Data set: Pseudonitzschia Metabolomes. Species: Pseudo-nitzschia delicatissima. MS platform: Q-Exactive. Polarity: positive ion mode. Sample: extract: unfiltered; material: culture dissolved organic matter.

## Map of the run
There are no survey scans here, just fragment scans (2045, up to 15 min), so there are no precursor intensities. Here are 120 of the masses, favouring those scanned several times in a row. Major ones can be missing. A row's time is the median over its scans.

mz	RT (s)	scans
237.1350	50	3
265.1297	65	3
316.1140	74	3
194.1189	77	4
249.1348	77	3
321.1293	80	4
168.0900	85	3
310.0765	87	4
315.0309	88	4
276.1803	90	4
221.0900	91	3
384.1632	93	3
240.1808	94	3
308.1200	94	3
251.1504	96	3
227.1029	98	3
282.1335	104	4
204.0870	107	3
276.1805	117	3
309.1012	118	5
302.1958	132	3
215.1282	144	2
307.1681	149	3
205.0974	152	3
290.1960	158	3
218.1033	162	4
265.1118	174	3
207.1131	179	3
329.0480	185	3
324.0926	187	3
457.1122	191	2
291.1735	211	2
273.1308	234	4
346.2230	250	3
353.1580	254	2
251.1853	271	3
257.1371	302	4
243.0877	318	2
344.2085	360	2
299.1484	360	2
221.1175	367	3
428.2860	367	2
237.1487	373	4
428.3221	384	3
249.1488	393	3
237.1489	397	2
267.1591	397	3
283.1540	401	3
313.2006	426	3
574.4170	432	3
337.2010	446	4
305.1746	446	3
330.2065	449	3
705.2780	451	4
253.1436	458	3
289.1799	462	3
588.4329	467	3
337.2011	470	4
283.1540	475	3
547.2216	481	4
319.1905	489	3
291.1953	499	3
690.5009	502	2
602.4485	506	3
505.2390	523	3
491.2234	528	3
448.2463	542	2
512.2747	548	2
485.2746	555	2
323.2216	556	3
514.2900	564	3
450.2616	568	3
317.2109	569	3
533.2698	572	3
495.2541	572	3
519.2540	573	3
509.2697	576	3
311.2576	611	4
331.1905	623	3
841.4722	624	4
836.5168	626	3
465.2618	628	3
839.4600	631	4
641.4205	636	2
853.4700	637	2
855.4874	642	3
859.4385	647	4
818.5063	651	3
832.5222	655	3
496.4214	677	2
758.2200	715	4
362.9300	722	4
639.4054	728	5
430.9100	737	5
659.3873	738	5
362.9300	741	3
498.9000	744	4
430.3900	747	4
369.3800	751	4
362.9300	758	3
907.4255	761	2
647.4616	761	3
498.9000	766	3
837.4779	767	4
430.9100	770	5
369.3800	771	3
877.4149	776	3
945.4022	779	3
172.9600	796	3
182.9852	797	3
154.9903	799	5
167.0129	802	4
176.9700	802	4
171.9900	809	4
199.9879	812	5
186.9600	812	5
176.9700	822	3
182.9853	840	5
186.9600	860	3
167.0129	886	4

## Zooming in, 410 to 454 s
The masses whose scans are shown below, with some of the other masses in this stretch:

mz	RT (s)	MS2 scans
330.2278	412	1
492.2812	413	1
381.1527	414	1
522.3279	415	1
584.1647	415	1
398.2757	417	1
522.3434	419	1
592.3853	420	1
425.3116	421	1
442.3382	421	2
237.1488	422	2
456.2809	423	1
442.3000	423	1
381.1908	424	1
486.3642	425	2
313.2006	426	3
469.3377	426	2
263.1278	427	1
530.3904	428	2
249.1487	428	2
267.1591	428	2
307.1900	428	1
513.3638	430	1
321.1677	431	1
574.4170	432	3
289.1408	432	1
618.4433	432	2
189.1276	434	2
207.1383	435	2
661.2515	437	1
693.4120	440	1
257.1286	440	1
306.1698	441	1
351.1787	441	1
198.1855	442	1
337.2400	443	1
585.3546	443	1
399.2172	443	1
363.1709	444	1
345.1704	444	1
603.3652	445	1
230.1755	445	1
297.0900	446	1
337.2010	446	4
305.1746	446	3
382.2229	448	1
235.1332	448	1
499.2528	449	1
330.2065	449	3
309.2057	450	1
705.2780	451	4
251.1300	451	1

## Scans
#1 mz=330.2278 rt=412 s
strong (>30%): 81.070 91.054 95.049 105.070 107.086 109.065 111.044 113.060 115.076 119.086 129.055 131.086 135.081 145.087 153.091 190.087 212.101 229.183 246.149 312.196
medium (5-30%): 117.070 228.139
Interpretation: Tentative composition C17H32NO5+.
Annotated peaks: 246.149 C15H20NO2+ | 229.183 C16H23N+• | 228.139 C15H18NO+ | 153.091 C9H13O2+ (C8H19NO3 lost) | 145.087 C7H13O3+ (C10H19NO2 lost) | 135.081 C9H11O+ | 131.086 C10H11+ | 129.055 C6H9O3+ | 119.086 C9H11+ | 117.070 C9H9+ | 115.076 C6H11O2+ | 113.060 C6H9O2+ | 111.044 C6H7O2+ | 109.065 C7H9O+ | 107.086 C8H11+ | 105.070 C8H9+ | 95.049 C6H7O+ | 91.054 C7H7+ | 81.070 C6H9+

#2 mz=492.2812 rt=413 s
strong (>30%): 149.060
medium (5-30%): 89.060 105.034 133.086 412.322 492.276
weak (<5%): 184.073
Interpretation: C23H42NO10+; most likely C23H38O10 as [M+NH4]+. No structure assigned. This scan alone may not settle the call.
Annotated peaks: 492.276 precursor | 149.060 C9H9O2+ | 133.086 C6H13O3+ | 105.034 C7H5O+ | 89.060 C4H9O2+
Ranked candidates for C23H38O10 [M+NH4]+: O=C(O)COCCOCCOCCOCCOCCOCCOCCOCc1ccccc1: 0.13 | O=C(COCCOCCOCCOCCOCCOCCOCCO)OCc1ccccc1 (in silico): 0.11 | other: 0.76

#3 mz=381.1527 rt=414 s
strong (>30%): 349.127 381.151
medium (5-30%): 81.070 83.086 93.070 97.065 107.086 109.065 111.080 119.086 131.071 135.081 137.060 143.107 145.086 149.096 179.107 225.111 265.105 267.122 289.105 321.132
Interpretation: C17H26NaO8+; most likely C17H26O8 as [M+Na]+. No structure assigned. Another ion of the same compound would help confirm this.
Annotated peaks: 381.151 precursor | 349.127 C16H22NaO7+ (CH4O lost) | 321.132 C15H22NaO6+ (C2H4O2 lost) | 289.105 C14H18NaO5+ (C3H8O3 lost) | 267.122 C14H19O5+ (C3H7NaO3 lost) | 265.105 C12H18NaO5+ (C5H8O3 lost) | 225.111 C10H18NaO4+ (C7H8O4 lost) | 179.107 C11H15O2+ | 149.096 C10H13O+ | 145.086 C7H13O3+ | 143.107 C8H15O2+ | 137.060 C8H9O2+ | 135.081 C9H11O+ | 131.071 C6H11O3+ | 119.086 C9H11+ | 111.080 C7H11O+ | 109.065 C7H9O+ | 107.086 C8H11+ | 97.065 C6H9O+ | 93.070 C7H9+ | 83.086 C6H11+ | 81.070 C6H9+

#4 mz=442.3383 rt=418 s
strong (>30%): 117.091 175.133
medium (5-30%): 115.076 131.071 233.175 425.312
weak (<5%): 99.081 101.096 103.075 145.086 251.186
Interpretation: [M+NH4]+ of C21H44O8, probably PPG (7), CC(O)COC(C)COC(C)COC(C)COC(C)COC(C)COC(C)CO. Likely class: Organooxygen compounds.
Annotated peaks: 425.312 C21H45O8+ (NH3 lost) | 251.186 C12H27O5+ (C9H21NO3 lost) | 233.175 C12H25O4+ | 175.133 C9H19O3+ | 131.071 C6H11O3+ | 117.091 C6H13O2+ | 115.076 C6H11O2+ | 99.081 C6H11O+
Ranked candidates for C21H44O8 [M+NH4]+: PPG (7), CC(O)COC(C)COC(C)COC(C)COC(C)COC(C)COC(C)CO: 0.76 | CC(O)COCC(C)OCC(C)OCC(C)OCC(C)OCC(C)OCC(C)O: 0.04 | other: 0.20

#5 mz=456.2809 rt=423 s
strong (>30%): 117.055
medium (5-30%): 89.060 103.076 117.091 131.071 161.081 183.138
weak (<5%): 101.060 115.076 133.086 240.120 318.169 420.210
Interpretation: C20H42NO10+; most likely C20H38O10 as [M+NH4]+. No structure assigned.
Annotated peaks: 183.138 C11H19O2+ | 161.081 C7H13O4+ | 131.071 C6H11O3+ | 117.091 C6H13O2+ | 117.055 C5H9O3+ | 103.076 C5H11O2+ | 89.060 C4H9O2+
Ranked candidates for C20H38O10 [M+NH4]+: C=CCOCCOCCOCCOCCOCCOCCOCCOCC(=O)OC: 0.09 | COC(=O)COCCOCCOCCOCCOCCOCCOC1CCCCO1: 0.07 | other: 0.84

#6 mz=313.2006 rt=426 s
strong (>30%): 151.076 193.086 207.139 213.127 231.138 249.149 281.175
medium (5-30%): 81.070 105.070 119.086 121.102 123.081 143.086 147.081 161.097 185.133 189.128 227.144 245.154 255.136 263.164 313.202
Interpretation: C17H29O5+; most likely C17H28O5 as [M+H]+. No structure assigned.
Annotated peaks: 313.202 precursor | 281.175 C16H25O4+ (CH4O lost) | 263.164 C16H23O3+ | 249.149 C15H21O3+ | 245.154 C16H21O2+ | 231.138 C15H19O2+ | 227.144 C16H19O+ | 213.127 C15H17O+ | 207.139 C13H19O2+ (C4H10O3 lost) | 185.133 C14H17+ | 161.097 C11H13O+ | 151.076 C9H11O2+ (C8H18O3 lost) | 147.081 C10H11O+ | 143.086 C11H11+ | 123.081 C8H11O+ (C9H18O4 lost) | 121.102 C9H13+ (C8H16O5 lost) | 119.086 C9H11+ (C8H18O5 lost) | 105.070 C8H9+ | 81.070 C6H9+
Ranked candidates for C17H28O5 [M+H]+: Arteether, CCOC1OC2OC3(C)CCC4C(C)CCC(C1C)C24OO3: 0.11 | methyl 9-(2-methoxy-3,4-dimethyl-5-oxofuran-2-yl)nonanoate, COC(=O)CCCCCCCCC1(OC)OC(=O)C(C)=C1C: 0.10 | other: 0.79

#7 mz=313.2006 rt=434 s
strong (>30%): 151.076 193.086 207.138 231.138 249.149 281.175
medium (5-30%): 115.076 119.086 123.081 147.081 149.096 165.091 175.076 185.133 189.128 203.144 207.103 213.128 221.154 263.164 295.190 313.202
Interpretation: C17H29O5+; most likely C17H28O5 as [M+H]+. No structure assigned.
Annotated peaks: 313.202 precursor | 295.190 C17H27O4+ (H2O lost) | 281.175 C16H25O4+ (CH4O lost) | 263.164 C16H23O3+ | 249.149 C15H21O3+ | 231.138 C15H19O2+ | 221.154 C14H21O2+ (C3H8O3 lost) | 213.128 C15H17O+ | 207.138 C13H19O2+ (C4H10O3 lost) | 203.144 C14H19O+ | 185.133 C14H17+ | 165.091 C10H13O2+ (C7H16O3 lost) | 151.076 C9H11O2+ (C8H18O3 lost) | 149.096 C10H13O+ (C7H16O4 lost) | 147.081 C10H11O+ | 123.081 C8H11O+ (C9H18O4 lost) | 119.086 C9H11+ (C8H18O5 lost) | 115.076 C6H11O2+ (C11H18O3 lost)
Ranked candidates for C17H28O5 [M+H]+: Arteether, CCOC1OC2OC3(C)CCC4C(C)CCC(C1C)C24OO3: 0.11 | methyl 9-(2-methoxy-3,4-dimethyl-5-oxofuran-2-yl)nonanoate, COC(=O)CCCCCCCCC1(OC)OC(=O)C(C)=C1C: 0.10 | other: 0.79

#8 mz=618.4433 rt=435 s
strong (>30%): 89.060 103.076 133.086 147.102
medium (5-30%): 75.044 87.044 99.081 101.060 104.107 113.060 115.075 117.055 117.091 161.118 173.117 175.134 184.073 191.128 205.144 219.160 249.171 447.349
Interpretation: C29H64NO12+; most likely C29H60O12 as [M+NH4]+. No structure assigned. Likely class: Organooxygen compounds.
Annotated peaks: 249.171 C12H25O5+ | 219.160 C11H23O4+ | 205.144 C10H21O4+ | 191.128 C9H19O4+ | 175.134 C9H19O3+ | 173.117 C9H17O3+ | 161.118 C8H17O3+ | 147.102 C7H15O3+ | 133.086 C6H13O3+ | 117.091 C6H13O2+ | 117.055 C5H9O3+ | 115.075 C6H11O2+ | 113.060 C6H9O2+ | 103.076 C5H11O2+ | 101.060 C5H9O2+ | 99.081 C6H11O+ | 89.060 C4H9O2+ | 87.044 C4H7O2+ | 75.044 C3H7O2+

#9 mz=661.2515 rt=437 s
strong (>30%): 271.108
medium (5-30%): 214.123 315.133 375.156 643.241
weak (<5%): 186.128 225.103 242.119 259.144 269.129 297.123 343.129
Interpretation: Tentative composition C34H37N4O10+.
Annotated peaks: 643.241 C34H35N4O9+ (H2O lost) | 375.156 C19H23N2O6+ | 315.133 C17H19N2O4+ | 271.108 C15H15N2O3+ | 269.129 C16H17N2O2+ | 214.123 C14H16NO+

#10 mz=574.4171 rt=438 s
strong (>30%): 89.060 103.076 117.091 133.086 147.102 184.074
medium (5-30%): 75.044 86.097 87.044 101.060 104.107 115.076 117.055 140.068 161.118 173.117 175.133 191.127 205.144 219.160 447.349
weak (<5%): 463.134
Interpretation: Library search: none. Formula: undetermined. Small ions: 161.118 C8H17O3+, 147.102 C7H15O3+, 133.086 C6H13O3+, 117.091 C6H13O2+, 117.055 C5H9O3+, 115.076 C6H11O2+, 104.107 C5H14NO+, 103.076 C5H11O2+, 101.060 C5H9O2+, 89.060 C4H9O2+, 87.044 C4H7O2+, 86.097 C5H12N+, 75.044 C3H7O2+. Commonly read as 133.086 (polyethylene glycol unit), 89.060 (polyethylene glycol unit), though other structures fit.

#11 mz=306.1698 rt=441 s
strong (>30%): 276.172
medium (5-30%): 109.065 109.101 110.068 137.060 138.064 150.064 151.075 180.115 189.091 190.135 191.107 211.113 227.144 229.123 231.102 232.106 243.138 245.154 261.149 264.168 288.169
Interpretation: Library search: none. Tentative formulas, best first: C17H24NO4+, score 0.40. Losses from the precursor: CH3NO to 261.149. Small ions: 137.060 C8H9O2+, 109.101 C8H13+, 109.065 C7H9O+.

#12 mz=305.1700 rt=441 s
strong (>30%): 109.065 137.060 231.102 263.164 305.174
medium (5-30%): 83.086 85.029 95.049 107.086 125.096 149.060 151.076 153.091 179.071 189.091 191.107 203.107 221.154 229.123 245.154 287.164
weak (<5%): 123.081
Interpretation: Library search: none. Formula: undetermined. Small ions: 125.096 C8H13O+, 123.081 C8H11O+, 109.065 C7H9O+, 107.086 C8H11+, 95.049 C6H7O+, 85.029 C4H5O2+, 83.086 C6H11+.

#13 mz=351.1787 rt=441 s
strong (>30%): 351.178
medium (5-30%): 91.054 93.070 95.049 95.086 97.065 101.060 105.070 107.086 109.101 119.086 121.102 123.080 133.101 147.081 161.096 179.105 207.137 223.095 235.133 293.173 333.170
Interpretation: Tentative composition C17H28NaO6+. This scan alone may not settle the call.
Annotated peaks: 351.178 precursor | 293.173 C15H26NaO4+ (C2H2O2 lost) | 235.133 C14H19O3+ | 223.095 C10H16NaO4+ (C7H12O2 lost) | 207.137 C11H20NaO2+ (C6H8O4 lost) | 179.105 C9H16NaO2+ (C8H12O4 lost) | 161.096 C11H13O+ | 147.081 C10H11O+ | 133.101 C10H13+ | 123.080 C8H11O+ | 121.102 C9H13+ | 119.086 C9H11+ | 109.101 C8H13+ | 107.086 C8H11+ | 105.070 C8H9+ | 101.060 C5H9O2+ | 97.065 C6H9O+ | 95.086 C7H11+ | 95.049 C6H7O+ | 93.070 C7H9+ | 91.054 C7H7+

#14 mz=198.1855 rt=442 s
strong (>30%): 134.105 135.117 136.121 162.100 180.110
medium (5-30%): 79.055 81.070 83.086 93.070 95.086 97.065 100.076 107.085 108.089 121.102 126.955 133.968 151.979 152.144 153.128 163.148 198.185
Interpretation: Composition C12H24NO+; not identified further. This scan alone may not settle the call.

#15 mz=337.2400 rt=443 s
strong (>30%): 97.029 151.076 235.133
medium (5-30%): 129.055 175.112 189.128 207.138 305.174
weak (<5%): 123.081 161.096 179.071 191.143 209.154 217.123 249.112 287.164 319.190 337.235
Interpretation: Tentative composition C20H33O4+.
Annotated peaks: 337.235 precursor | 235.133 C14H19O3+ (C6H14O lost) | 207.138 C13H19O2+ (C7H14O2 lost) | 191.143 C13H19O+ (C7H14O3 lost) | 189.128 C13H17O+ (C7H16O3 lost) | 175.112 C12H15O+ (C8H18O3 lost) | 151.076 C9H11O2+ (C11H22O2 lost) | 129.055 C6H9O3+ | 97.029 C5H5O2+

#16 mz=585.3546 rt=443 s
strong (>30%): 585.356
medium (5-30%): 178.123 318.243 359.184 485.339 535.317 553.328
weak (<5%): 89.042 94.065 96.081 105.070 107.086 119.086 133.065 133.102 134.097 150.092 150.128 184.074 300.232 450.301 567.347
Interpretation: C33H49N2O7+; most likely C33H48N2O7 as [M+H]+. No structure assigned.
Annotated peaks: 585.356 precursor | 553.328 C32H45N2O6+ (CH4O lost) | 535.317 C32H43N2O5+ | 485.339 C29H45N2O4+ (C4H4O3 lost) | 450.301 C29H40NO3+ (C4H9NO4 lost) | 318.243 C20H32NO2+ | 300.232 C20H30NO+ | 178.123 C11H16NO+ | 150.128 C10H16N+ | 150.092 C9H12NO+ | 134.097 C9H12N+ | 133.102 C10H13+ | 133.065 C9H9O+ | 119.086 C9H11+ | 107.086 C8H11+ | 105.070 C8H9+ | 96.081 C6H10N+ | 94.065 C6H8N+

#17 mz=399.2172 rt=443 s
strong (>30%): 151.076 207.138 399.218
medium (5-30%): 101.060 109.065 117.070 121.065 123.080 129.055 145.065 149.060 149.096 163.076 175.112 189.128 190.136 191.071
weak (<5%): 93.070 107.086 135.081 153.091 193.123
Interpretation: Composition C24H31O5+; not identified further.
Annotated peaks: 399.218 precursor | 207.138 C13H19O2+ (C11H12O3 lost) | 193.123 C12H17O2+ | 191.071 C11H11O3+ | 190.136 C13H18O+• | 189.128 C13H17O+ | 175.112 C12H15O+ | 163.076 C10H11O2+ | 153.091 C9H13O2+ | 151.076 C9H11O2+ | 149.096 C10H13O+ | 149.060 C9H9O2+ | 145.065 C10H9O+ | 135.081 C9H11O+ | 129.055 C6H9O3+ | 123.080 C8H11O+ | 121.065 C8H9O+ | 117.070 C9H9+ | 109.065 C7H9O+ | 107.086 C8H11+ | 101.060 C5H9O2+ | 93.070 C7H9+

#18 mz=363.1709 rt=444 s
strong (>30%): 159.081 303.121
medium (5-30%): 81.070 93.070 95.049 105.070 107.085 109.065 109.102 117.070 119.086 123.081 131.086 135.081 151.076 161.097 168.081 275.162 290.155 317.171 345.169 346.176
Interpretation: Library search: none. Formula: undetermined. Small ions: 135.081 C9H11O+, 131.086 C10H11+, 123.081 C8H11O+, 119.086 C9H11+, 117.070 C9H9+, 109.102 C8H13+, 109.065 C7H9O+, 107.085 C8H11+, 105.070 C8H9+, 95.049 C6H7O+, 93.070 C7H9+, 81.070 C6H9+.

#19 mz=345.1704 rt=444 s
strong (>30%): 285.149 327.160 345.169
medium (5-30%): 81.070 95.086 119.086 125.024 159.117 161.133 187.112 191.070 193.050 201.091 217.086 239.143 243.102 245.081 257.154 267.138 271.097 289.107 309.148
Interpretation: Composition C20H25O5+; not identified further.
Annotated peaks: 345.169 precursor | 327.160 C20H23O4+ (H2O lost) | 309.148 C20H21O3+ (2 H2O lost) | 289.107 C16H17O5+ (C4H8 lost) | 285.149 C18H21O3+ (C2H4O2 lost) | 271.097 C16H15O4+ (C4H10O lost) | 267.138 C18H19O2+ (C2H6O3 lost) | 257.154 C17H21O2+ (C3H4O3 lost) | 245.081 C14H13O4+ (C6H12O lost) | 243.102 C15H15O3+ (C5H10O2 lost) | 239.143 C17H19O+ (C3H6O4 lost) | 217.086 C13H13O3+ (C7H12O2 lost) | 201.091 C13H13O2+ (C7H12O3 lost) | 193.050 C10H9O4+ (C10H16O lost) | 191.070 C11H11O3+ (C9H14O2 lost) | 187.112 C13H15O+ (C7H10O4 lost) | 161.133 C12H17+ (C8H8O5 lost) | 159.117 C12H15+ (C8H10O5 lost) | 125.024 C6H5O3+ | 119.086 C9H11+ | 95.086 C7H11+ | 81.070 C6H9+

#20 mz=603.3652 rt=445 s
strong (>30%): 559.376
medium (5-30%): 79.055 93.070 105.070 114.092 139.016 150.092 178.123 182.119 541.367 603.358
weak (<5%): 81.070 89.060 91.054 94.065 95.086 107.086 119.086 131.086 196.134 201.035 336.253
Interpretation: Tentative composition C33H51N2O8+. Another ion of the same compound would help confirm this.
Annotated peaks: 603.358 precursor | 559.376 C32H51N2O6+ (CO2 lost) | 196.134 C11H18NO2+ | 182.119 C10H16NO2+ | 178.123 C11H16NO+ | 150.092 C9H12NO+ | 114.092 C6H12NO+ | 105.070 C8H9+ | 93.070 C7H9+ | 79.055 C6H7+

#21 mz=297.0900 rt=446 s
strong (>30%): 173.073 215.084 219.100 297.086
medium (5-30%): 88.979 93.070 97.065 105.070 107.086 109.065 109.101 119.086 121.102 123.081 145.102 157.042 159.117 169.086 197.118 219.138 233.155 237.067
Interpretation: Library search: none. Formula: undetermined. Small ions: 159.117 C12H15+, 145.102 C11H13+, 123.081 C8H11O+, 121.102 C9H13+, 119.086 C9H11+, 109.101 C8H13+, 109.065 C7H9O+, 107.086 C8H11+, 105.070 C8H9+, 97.065 C6H9O+, 93.070 C7H9+.

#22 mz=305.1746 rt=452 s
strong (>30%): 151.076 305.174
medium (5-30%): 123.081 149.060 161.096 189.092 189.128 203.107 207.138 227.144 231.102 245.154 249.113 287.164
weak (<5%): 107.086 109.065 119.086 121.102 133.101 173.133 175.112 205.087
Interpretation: Composition C18H25O4+; not identified further.
Annotated peaks: 305.174 precursor | 287.164 C18H23O3+ (H2O lost) | 249.113 C14H17O4+ (C4H8 lost) | 245.154 C16H21O2+ (C2H4O2 lost) | 231.102 C14H15O3+ (C4H10O lost) | 227.144 C16H19O+ (C2H6O3 lost) | 207.138 C13H19O2+ (C5H6O2 lost) | 205.087 C12H13O3+ (C6H12O lost) | 203.107 C13H15O2+ (C5H10O2 lost) | 189.128 C13H17O+ (C5H8O3 lost) | 189.092 C12H13O2+ (C6H12O2 lost) | 175.112 C12H15O+ (C6H10O3 lost) | 173.133 C13H17+ (C5H8O4 lost) | 161.096 C11H13O+ (C7H12O3 lost) | 151.076 C9H11O2+ (C9H14O2 lost) | 149.060 C9H9O2+ (C9H16O2 lost) | 133.101 C10H13+ (C8H12O4 lost) | 123.081 C8H11O+ (C10H14O3 lost) | 121.102 C9H13+ (C9H12O4 lost) | 119.086 C9H11+ (C9H14O4 lost) | 109.065 C7H9O+ (C11H16O3 lost) | 107.086 C8H11+ (C10H14O4 lost)

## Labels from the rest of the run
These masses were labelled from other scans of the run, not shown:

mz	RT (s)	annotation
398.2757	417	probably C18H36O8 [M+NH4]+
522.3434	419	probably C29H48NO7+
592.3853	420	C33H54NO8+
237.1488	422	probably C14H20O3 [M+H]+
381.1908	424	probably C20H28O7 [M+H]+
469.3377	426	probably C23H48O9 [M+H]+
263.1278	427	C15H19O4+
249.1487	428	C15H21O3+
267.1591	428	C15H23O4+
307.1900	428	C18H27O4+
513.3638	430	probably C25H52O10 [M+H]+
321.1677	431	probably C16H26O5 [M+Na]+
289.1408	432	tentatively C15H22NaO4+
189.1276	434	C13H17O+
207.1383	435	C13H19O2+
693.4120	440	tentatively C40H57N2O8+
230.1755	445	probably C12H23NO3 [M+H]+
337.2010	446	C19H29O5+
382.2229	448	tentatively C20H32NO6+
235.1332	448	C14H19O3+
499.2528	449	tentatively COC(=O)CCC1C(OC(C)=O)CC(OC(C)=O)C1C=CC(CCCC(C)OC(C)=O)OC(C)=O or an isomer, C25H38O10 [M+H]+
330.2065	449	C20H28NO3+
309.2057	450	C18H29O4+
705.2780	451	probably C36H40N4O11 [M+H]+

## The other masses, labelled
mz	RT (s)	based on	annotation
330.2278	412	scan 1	tentatively C17H32NO5+
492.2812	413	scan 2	probably C23H38O10 [M+NH4]+
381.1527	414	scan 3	probably C17H26O8 [M+Na]+
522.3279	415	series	likely an ethoxylated polymer, one of a series 44.026 Da apart in neutral mass
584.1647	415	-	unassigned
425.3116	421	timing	probably [M+H]+ of the molecule that gives 442.3382 (likely PPG (7)), usually a lab contaminant
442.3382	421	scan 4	likely PPG (7), C21H44O8 [M+NH4]+, usually a lab contaminant
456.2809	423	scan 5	probably C20H38O10 [M+NH4]+
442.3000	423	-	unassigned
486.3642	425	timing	probably [M+NH4]+ of the molecule that gives 469.3377 (C23H48O9)
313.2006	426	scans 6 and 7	probably C17H28O5 [M+H]+
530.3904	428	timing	probably [M+NH4]+ of the molecule that gives 513.3638 (C25H52O10)
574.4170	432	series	likely an ethoxylated polymer, one of a series 44.026 Da apart in neutral mass
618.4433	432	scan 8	probably C29H60O12 [M+NH4]+, in a PEG-type series, so probably a contaminant
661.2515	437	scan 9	tentatively C34H37N4O10+
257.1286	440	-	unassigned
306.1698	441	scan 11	unassigned
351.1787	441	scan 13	tentatively C17H28NaO6+
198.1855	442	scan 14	probably C12H24NO+
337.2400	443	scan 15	tentatively C20H33O4+
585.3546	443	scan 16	probably C33H48N2O7 [M+H]+
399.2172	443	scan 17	C24H31O5+
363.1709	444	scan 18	unassigned
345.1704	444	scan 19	C20H25O5+
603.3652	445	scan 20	tentatively C33H51N2O8+
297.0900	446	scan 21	unassigned
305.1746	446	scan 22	C18H25O4+
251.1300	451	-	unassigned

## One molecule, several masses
- At 421 s, 2 masses probably come from one molecule, likely PPG (7) (C21H44O8), usually a lab contaminant: 442.3382 [M+NH4]+ and 425.3116 [M+H]+.
- At 426 s, 2 masses probably come from one molecule, C23H48O9: 469.3377 [M+H]+ and 486.3642 [M+NH4]+.
- At 430 s, 2 masses probably come from one molecule, C25H52O10: 513.3638 [M+H]+ and 530.3904 [M+NH4]+.